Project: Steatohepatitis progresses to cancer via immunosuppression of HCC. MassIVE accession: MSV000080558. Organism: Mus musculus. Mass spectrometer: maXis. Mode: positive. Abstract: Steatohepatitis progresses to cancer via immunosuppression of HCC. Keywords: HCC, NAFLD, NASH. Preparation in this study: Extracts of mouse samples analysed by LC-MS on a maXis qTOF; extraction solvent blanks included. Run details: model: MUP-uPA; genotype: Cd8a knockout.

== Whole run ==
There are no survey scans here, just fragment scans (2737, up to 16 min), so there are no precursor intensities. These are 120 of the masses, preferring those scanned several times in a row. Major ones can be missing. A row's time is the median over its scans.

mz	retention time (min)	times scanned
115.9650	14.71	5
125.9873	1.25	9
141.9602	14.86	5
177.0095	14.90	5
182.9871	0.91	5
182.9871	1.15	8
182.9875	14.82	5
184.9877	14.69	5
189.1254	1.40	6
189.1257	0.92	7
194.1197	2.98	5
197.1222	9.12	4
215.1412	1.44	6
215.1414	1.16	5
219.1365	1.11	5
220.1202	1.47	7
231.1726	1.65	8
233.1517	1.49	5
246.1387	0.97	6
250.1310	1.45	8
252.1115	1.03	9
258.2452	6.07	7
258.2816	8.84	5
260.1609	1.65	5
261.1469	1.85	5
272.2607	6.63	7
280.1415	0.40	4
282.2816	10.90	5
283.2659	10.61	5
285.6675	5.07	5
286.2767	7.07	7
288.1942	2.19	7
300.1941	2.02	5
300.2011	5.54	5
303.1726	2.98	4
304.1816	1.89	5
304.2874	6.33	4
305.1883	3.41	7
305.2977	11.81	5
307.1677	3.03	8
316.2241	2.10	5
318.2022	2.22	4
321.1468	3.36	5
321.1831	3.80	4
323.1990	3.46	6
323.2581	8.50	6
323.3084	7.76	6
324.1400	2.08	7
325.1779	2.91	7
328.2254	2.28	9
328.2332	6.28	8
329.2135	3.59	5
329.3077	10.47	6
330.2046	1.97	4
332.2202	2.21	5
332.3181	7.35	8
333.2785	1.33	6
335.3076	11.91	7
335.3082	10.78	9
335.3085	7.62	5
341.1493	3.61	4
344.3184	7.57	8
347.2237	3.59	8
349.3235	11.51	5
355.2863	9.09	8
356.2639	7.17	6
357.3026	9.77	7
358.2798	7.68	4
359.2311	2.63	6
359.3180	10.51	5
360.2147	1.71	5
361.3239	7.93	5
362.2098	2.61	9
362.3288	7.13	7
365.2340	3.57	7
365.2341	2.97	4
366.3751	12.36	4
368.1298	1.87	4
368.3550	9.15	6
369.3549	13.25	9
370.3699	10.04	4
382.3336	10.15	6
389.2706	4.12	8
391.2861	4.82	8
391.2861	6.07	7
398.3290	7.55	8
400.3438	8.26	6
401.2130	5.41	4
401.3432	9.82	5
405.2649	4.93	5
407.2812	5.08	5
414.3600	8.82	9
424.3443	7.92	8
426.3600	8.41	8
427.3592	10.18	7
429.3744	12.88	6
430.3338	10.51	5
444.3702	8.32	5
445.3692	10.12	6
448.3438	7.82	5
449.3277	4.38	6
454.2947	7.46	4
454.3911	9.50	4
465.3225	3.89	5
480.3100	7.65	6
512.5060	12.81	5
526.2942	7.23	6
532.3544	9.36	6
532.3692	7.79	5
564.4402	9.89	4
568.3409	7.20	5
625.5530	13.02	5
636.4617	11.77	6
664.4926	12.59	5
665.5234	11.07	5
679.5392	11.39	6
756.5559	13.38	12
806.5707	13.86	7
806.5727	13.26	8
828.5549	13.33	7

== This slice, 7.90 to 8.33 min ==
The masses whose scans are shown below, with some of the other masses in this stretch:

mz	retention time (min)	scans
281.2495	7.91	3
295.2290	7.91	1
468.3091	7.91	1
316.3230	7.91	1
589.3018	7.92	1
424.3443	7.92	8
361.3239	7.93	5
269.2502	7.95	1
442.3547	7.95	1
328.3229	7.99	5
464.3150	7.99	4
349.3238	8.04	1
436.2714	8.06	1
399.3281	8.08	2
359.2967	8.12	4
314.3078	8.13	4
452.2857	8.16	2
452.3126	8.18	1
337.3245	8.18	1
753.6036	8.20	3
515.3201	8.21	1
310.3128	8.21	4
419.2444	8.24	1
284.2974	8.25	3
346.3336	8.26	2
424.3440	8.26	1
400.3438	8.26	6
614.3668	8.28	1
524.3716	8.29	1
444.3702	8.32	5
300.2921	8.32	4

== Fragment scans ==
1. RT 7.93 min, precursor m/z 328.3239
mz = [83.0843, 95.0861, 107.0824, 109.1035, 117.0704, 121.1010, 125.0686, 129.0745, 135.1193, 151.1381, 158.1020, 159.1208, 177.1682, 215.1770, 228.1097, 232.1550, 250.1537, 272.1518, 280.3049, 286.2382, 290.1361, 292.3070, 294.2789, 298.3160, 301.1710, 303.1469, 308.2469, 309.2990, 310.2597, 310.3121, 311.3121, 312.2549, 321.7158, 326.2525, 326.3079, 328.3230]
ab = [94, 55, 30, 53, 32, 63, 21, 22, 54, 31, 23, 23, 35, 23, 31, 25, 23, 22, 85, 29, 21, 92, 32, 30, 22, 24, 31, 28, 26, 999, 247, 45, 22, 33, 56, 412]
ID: Best ion formula, uncertain: C20H42NO2+. Estimated probability 0.86.
Peak formulas, by exact mass:
  83.0843: C6H11+
  95.0861: C7H11+
  109.1035: C8H13+
  121.1010: C9H13+
  135.1193: C10H15+
  280.3049: C19H38N+ loss of CH4O2
  310.3121: C20H40NO+ loss of H2O
  328.3230: C20H42NO2+ precursor

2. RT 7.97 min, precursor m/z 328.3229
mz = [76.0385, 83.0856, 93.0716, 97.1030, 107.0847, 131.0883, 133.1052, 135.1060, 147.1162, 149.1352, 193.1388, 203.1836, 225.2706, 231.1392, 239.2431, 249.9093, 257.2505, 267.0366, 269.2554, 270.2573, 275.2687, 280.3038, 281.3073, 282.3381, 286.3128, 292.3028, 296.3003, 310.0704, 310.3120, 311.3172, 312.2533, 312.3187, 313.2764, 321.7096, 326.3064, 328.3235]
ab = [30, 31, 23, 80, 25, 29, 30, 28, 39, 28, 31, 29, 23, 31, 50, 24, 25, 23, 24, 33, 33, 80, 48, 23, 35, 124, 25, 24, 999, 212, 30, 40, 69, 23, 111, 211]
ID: Composition C20H42NO2+; not identified further. Estimated probability 0.97.
Peak formulas, by exact mass:
  97.1030: C7H13+
  280.3038: C19H38N+ loss of CH4O2
  292.3028: C20H38N+ loss of 2 H2O
  310.3120: C20H40NO+ loss of H2O
  328.3235: C20H42NO2+ precursor

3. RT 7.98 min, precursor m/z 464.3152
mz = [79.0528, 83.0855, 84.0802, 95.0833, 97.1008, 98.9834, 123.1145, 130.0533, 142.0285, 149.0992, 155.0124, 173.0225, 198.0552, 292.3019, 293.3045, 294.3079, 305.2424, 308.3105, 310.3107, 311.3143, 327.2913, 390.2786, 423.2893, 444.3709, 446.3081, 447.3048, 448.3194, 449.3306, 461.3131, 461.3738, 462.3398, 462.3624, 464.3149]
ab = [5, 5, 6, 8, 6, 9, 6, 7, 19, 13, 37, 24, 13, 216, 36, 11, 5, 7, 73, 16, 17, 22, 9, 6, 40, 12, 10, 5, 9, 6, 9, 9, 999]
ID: Level 3: C23H46NO6P | [M+H]+ | LPE O-18:2 or isomer. The chain is known only by its carbons and double bonds.
Peak formulas, by exact mass:
  173.0225: C3H10O6P+
  292.3019: C20H38N+
  310.3107: C20H40NO+
  390.2786: C20H41NO4P+ loss of C3H6O2
  446.3081: C23H45NO5P+ loss of H2O
  464.3149: C23H47NO6P+ precursor

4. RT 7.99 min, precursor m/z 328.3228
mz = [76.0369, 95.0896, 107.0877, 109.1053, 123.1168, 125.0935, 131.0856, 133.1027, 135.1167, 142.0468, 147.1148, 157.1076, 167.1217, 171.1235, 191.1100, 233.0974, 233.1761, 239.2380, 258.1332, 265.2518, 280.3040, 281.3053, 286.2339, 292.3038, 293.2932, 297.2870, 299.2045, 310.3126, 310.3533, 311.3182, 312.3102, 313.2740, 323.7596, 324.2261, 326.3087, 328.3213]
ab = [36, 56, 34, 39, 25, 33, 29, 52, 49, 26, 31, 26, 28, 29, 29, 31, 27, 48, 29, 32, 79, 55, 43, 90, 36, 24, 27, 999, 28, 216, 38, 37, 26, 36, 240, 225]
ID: Composition C20H42NO2+; not identified further. Estimated probability 0.97.
Peak formulas, by exact mass:
  133.1027: C10H13+
  135.1167: C10H15+
  239.2380: C16H31O+ loss of C4H11NO
  280.3040: C19H38N+ loss of CH4O2
  292.3038: C20H38N+ loss of 2 H2O
  310.3126: C20H40NO+ loss of H2O
  328.3213: C20H42NO2+ precursor

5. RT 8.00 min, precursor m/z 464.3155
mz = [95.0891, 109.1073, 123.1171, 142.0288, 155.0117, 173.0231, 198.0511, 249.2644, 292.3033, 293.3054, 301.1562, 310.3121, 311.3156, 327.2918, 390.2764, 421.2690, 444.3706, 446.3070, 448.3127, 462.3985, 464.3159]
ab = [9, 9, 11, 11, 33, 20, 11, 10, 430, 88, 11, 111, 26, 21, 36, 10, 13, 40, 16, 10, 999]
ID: C23H47NO6P+; most likely C23H46NO6P as [M+H]+. No structure assigned. Estimated probability 0.96. Likely class: Glycerophospholipids.
Peak formulas, by exact mass:
  155.0117: C3H8O5P+
  292.3033: C20H38N+
  310.3121: C20H40NO+
  327.2918: C20H39O3+
  390.2764: C20H41NO4P+ loss of C3H6O2
  446.3070: C23H45NO5P+ loss of H2O
  464.3159: C23H47NO6P+ precursor
Candidates for C23H46NO6P [M+H]+, with the chance of each:
  14% CCCCCC=CCC=CCCCCCCCCNCCOP(=O)(O)OCC(O)CO (in silico)
  86% not listed

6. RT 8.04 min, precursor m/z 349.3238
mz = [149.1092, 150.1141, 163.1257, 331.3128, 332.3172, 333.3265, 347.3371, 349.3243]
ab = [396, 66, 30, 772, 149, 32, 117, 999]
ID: C22H41N2O+; most likely C22H40N2O as [M+H]+. No structure assigned. Estimated probability 0.76.
Peak formulas, by exact mass:
  149.1092: C9H13N2+
  331.3128: C22H39N2+ loss of H2O
  349.3243: C22H41N2O+ precursor

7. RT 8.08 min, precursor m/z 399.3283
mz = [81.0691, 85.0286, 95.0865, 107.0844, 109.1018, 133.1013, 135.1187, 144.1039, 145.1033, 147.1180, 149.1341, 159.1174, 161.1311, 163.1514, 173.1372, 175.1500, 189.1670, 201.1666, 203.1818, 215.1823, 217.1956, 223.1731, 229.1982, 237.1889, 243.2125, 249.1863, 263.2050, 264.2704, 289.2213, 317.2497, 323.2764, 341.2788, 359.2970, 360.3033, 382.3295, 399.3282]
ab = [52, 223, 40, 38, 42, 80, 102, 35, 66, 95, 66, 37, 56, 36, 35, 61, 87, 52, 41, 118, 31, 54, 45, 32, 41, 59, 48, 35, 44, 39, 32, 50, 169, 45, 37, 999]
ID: Composition C27H43O2+; not identified further. Estimated probability 0.99.
Peak formulas, by exact mass:
  81.0691: C6H9+
  85.0286: C4H5O2+
  95.0865: C7H11+
  109.1018: C8H13+
  133.1013: C10H13+
  135.1187: C10H15+
  145.1033: C11H13+
  147.1180: C11H15+
  149.1341: C11H17+
  159.1174: C12H15+
  175.1500: C13H19+
  189.1670: C14H21+
  201.1666: C15H21+
  203.1818: C15H23+
  215.1823: C16H23+
  217.1956: C16H25+
  223.1731: C14H23O2+
  229.1982: C17H25+
  237.1889: C15H25O2+
  243.2125: C18H27+
  249.1863: C16H25O2+
  263.2050: C17H27O2+
  289.2213: C19H29O2+
  317.2497: C21H33O2+ loss of C6H10
  323.2764: C24H35+ loss of C3H8O2
  359.2970: C24H39O2+ loss of C3H4
  399.3282: C27H43O2+ precursor
Candidates, with the chance of each:
  10% 3-hydroxy-5-cholestenoic acid, CC(CCCC(C)C1CCC2C3CC=C4CC(O)CCC4(C)C3CCC12C)C(=O)O as [M+H-H2O]+
  3% 3beta,7beta-Dihydroxy-5beta-cholestan-26-oic acid, CC(CCCC(C)C1CCC2C3C(O)CC4CC(O)CCC4(C)C3CCC12C)C(=O)O as [M+H-2H2O]+
  87% not listed

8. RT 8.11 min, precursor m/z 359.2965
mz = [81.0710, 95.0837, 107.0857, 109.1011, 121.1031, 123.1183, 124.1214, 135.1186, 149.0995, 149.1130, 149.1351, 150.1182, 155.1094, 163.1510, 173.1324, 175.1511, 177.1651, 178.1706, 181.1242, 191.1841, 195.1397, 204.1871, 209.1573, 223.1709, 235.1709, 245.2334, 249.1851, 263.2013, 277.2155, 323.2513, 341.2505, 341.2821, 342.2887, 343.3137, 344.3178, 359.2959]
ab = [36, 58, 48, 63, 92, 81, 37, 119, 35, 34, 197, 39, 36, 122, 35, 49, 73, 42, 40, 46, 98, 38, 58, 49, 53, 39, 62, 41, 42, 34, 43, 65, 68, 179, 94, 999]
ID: Composition C24H39O2+; not identified further. Estimated probability 0.99.
Peak formulas, by exact mass:
  81.0710: C6H9+
  107.0857: C8H11+
  109.1011: C8H13+
  121.1031: C9H13+
  123.1183: C9H15+
  135.1186: C10H15+
  149.1351: C11H17+
  155.1094: C9H15O2+
  163.1510: C12H19+
  173.1324: C13H17+
  175.1511: C13H19+
  177.1651: C13H21+
  181.1242: C11H17O2+
  195.1397: C12H19O2+
  209.1573: C13H21O2+
  223.1709: C14H23O2+
  235.1709: C15H23O2+
  249.1851: C16H25O2+
  263.2013: C17H27O2+ loss of C7H12
  277.2155: C18H29O2+ loss of C6H10
  359.2959: C24H39O2+ precursor
Candidates, with the chance of each:
  7% Lithocholic acid, CC(CCC(=O)O)C1CCC2C3CCC4CC(O)CCC4(C)C3CCC12C as [M+H-H2O]+
  4% 5beta-Chol-2-en-24-oic Acid, CC(CCC(=O)O)C1CCC2C3CCC4CC=CCC4(C)C3CCC12C as [M+H]+
  4% CC(CCC(=O)O)C1CCC2C3CCC4C=CCCC4(C)C3CCC12C as [M+H]+
  85% not listed

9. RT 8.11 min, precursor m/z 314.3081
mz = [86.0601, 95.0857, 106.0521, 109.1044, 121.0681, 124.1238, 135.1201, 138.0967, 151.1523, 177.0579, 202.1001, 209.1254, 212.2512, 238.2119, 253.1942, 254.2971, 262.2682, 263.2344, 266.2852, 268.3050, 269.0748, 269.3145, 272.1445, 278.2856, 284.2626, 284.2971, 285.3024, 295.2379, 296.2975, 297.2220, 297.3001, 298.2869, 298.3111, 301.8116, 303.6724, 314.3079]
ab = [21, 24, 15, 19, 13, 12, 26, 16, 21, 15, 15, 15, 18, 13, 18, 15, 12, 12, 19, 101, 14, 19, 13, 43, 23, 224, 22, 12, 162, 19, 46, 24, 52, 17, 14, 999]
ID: C19H40NO2+; most likely C19H39NO2 as [M+H]+. No structure assigned. Estimated probability 0.82.
Peak formulas, by exact mass:
  86.0601: C4H8NO+
  95.0857: C7H11+
  266.2852: C18H36N+ loss of CH4O2
  268.3050: C18H38N+ loss of CH2O2
  278.2856: C19H36N+ loss of 2 H2O
  284.2626: C17H34NO2+ loss of C2H6
  284.2971: C18H38NO+ loss of CH2O
  296.2975: C19H38NO+ loss of H2O
  314.3079: C19H40NO2+ precursor

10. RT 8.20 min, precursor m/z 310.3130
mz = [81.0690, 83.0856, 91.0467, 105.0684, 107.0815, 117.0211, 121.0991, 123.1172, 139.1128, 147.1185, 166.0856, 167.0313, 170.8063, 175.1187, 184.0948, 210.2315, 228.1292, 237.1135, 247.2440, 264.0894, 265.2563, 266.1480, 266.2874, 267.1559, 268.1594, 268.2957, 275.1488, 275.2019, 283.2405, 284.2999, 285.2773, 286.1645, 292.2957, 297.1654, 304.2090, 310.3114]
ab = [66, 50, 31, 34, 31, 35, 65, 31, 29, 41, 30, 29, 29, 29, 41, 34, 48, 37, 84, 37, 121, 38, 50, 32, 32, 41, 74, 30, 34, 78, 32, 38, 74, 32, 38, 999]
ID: Best ion formula, uncertain: C20H40NO+. A better scan would help confirm this.

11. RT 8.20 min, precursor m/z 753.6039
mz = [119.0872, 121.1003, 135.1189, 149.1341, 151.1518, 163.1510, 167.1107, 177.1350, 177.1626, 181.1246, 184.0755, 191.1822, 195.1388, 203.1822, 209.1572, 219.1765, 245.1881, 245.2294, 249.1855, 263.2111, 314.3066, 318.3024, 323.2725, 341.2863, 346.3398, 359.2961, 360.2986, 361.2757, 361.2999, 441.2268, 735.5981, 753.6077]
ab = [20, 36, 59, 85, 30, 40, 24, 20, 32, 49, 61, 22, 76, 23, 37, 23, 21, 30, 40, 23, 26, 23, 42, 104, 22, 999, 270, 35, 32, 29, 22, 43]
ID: Composition C48H81O6+; not identified further. Estimated probability 1.00.
Peak formulas, by exact mass:
  135.1189: C10H15+
  149.1341: C11H17+
  163.1510: C12H19+
  181.1246: C11H17O2+
  195.1388: C12H19O2+
  323.2725: C24H35+
  341.2863: C24H37O+
  359.2961: C24H39O2+
  753.6077: C48H81O6+ precursor

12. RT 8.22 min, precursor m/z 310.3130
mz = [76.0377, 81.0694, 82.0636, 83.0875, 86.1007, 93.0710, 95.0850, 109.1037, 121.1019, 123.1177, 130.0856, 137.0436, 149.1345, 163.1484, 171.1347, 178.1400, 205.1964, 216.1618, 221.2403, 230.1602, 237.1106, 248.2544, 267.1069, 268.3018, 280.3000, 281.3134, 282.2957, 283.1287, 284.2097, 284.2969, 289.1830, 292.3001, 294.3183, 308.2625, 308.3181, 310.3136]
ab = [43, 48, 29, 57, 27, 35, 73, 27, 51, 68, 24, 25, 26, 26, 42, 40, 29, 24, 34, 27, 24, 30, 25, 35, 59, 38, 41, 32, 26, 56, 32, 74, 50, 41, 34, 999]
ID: Best ion formula, uncertain: C20H40NO+.

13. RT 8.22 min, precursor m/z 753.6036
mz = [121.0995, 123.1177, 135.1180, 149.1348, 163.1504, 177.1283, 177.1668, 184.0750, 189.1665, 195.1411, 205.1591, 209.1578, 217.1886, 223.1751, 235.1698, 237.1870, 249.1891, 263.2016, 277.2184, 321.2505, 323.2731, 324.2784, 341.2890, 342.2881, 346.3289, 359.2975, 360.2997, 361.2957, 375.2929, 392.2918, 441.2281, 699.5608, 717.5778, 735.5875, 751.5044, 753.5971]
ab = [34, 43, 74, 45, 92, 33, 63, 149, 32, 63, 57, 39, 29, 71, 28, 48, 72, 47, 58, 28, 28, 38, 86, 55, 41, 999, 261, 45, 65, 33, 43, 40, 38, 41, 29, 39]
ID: Composition C48H81O6+; not identified further. Estimated probability 1.00.
Peak formulas, by exact mass:
  123.1177: C9H15+
  135.1180: C10H15+
  149.1348: C11H17+
  163.1504: C12H19+
  177.1668: C13H21+
  195.1411: C12H19O2+
  205.1591: C14H21O+
  237.1870: C15H25O2+
  249.1891: C16H25O2+
  263.2016: C17H27O2+
  277.2184: C18H29O2+
  341.2890: C24H37O+
  359.2975: C24H39O2+
  375.2929: C24H39O3+
  699.5608: C44H75O6+ loss of C4H6

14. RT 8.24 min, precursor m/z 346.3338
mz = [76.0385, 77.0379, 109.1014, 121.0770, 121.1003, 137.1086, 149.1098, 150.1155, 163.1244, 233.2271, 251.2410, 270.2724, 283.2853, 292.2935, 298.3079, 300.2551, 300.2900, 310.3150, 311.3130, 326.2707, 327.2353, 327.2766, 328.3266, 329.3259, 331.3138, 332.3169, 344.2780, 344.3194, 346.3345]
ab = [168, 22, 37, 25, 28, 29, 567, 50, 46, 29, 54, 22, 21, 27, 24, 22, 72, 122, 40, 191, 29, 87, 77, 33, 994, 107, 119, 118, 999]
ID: Best ion formula, uncertain: C20H44NO3+. A better scan would help confirm this. Estimated probability 0.74.
Peak formulas, by exact mass:
  76.0385: C2H6NO2+
  251.2410: C17H31O+
  300.2900: C18H38NO2+ loss of C2H6O
  310.3150: C20H40NO+ loss of 2 H2O
  328.3266: C20H42NO2+ loss of H2O
  346.3345: C20H44NO3+ precursor

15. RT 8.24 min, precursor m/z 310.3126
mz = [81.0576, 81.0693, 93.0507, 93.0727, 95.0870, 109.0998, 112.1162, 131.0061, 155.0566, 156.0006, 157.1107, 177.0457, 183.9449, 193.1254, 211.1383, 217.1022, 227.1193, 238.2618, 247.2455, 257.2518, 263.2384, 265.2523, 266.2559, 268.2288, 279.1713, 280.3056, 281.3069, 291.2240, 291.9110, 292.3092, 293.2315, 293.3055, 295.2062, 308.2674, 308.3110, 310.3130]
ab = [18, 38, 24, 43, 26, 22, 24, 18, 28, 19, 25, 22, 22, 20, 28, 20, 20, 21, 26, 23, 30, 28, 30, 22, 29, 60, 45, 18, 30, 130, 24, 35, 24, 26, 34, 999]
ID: Best ion formula, uncertain: C20H40NO+. A better scan would help confirm this.

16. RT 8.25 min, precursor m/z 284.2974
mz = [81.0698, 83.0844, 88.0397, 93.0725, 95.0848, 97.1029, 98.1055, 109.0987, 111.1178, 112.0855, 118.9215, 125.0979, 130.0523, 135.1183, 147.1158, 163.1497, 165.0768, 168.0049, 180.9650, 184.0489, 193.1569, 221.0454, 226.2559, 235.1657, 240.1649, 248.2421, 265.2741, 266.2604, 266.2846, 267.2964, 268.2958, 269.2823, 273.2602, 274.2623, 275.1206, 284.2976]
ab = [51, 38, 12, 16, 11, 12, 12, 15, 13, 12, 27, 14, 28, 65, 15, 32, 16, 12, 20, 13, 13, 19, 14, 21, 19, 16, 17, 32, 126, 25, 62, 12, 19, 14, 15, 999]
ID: Composition C18H38NO+; not identified further. Estimated probability 0.92.
Peak formulas, by exact mass:
  81.0698: C6H9+
  83.0844: C6H11+
  93.0725: C7H9+
  95.0848: C7H11+
  97.1029: C7H13+
  111.1178: C8H15+
  125.0979: C8H13O+
  135.1183: C10H15+
  226.2559: C15H32N+ loss of C3H6O
  266.2846: C18H36N+ loss of H2O
  284.2976: C18H38NO+ precursor

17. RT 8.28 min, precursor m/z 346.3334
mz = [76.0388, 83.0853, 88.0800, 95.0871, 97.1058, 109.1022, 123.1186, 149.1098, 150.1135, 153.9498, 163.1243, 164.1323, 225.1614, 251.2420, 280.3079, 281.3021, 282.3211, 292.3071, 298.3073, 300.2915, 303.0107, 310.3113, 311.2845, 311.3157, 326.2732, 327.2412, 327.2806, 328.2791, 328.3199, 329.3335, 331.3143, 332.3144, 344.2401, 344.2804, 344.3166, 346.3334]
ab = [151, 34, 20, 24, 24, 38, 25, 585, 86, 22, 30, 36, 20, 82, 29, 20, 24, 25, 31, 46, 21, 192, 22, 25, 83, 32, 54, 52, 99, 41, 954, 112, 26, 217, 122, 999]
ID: Best ion formula, uncertain: C20H44NO3+. A better scan would help confirm this. Estimated probability 0.68.
Peak formulas, by exact mass:
  76.0388: C2H6NO2+
  109.1022: C8H13+
  300.2915: C18H38NO2+ loss of C2H6O
  310.3113: C20H40NO+ loss of 2 H2O
  328.3199: C20H42NO2+ loss of H2O
  346.3334: C20H44NO3+ precursor

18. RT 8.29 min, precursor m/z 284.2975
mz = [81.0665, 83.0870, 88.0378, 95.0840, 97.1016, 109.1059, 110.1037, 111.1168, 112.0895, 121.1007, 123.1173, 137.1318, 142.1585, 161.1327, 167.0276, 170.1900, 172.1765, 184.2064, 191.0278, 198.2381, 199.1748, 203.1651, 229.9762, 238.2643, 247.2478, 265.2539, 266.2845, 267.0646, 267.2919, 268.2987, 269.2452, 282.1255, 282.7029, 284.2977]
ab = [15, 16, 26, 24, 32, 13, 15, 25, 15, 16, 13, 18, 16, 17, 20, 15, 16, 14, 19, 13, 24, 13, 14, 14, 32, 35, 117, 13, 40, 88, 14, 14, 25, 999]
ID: C18H38NO+; most likely C18H37NO as [M+H]+. No structure assigned.

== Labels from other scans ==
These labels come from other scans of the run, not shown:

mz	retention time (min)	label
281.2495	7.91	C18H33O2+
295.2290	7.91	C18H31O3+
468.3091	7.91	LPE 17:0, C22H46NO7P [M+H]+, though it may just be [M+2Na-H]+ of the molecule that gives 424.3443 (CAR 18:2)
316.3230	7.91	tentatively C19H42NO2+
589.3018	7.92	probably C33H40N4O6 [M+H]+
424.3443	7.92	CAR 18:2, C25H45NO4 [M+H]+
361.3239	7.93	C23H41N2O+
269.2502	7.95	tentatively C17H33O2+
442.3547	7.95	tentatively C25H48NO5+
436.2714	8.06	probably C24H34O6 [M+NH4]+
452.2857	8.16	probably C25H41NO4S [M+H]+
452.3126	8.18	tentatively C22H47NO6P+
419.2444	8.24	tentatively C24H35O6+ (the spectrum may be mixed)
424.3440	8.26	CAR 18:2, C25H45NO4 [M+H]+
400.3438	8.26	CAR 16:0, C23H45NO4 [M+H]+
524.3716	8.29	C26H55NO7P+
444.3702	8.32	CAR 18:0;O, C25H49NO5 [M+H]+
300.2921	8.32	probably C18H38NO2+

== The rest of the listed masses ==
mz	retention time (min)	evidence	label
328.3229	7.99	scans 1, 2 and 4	tentatively C20H42NO2+
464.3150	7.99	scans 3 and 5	tentatively LPE O-18:2 or an isomer, C23H46NO6P [M+H]+
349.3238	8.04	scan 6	probably C22H40N2O [M+H]+
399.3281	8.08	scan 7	C27H43O2+
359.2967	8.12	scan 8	C24H39O2+
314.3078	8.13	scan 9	probably C19H39NO2 [M+H]+
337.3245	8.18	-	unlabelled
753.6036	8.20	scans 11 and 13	C48H81O6+
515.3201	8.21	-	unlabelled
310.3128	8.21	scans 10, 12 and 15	tentatively C20H40NO+
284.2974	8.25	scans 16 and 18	probably C18H37NO [M+H]+
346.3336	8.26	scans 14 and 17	tentatively C20H44NO3+
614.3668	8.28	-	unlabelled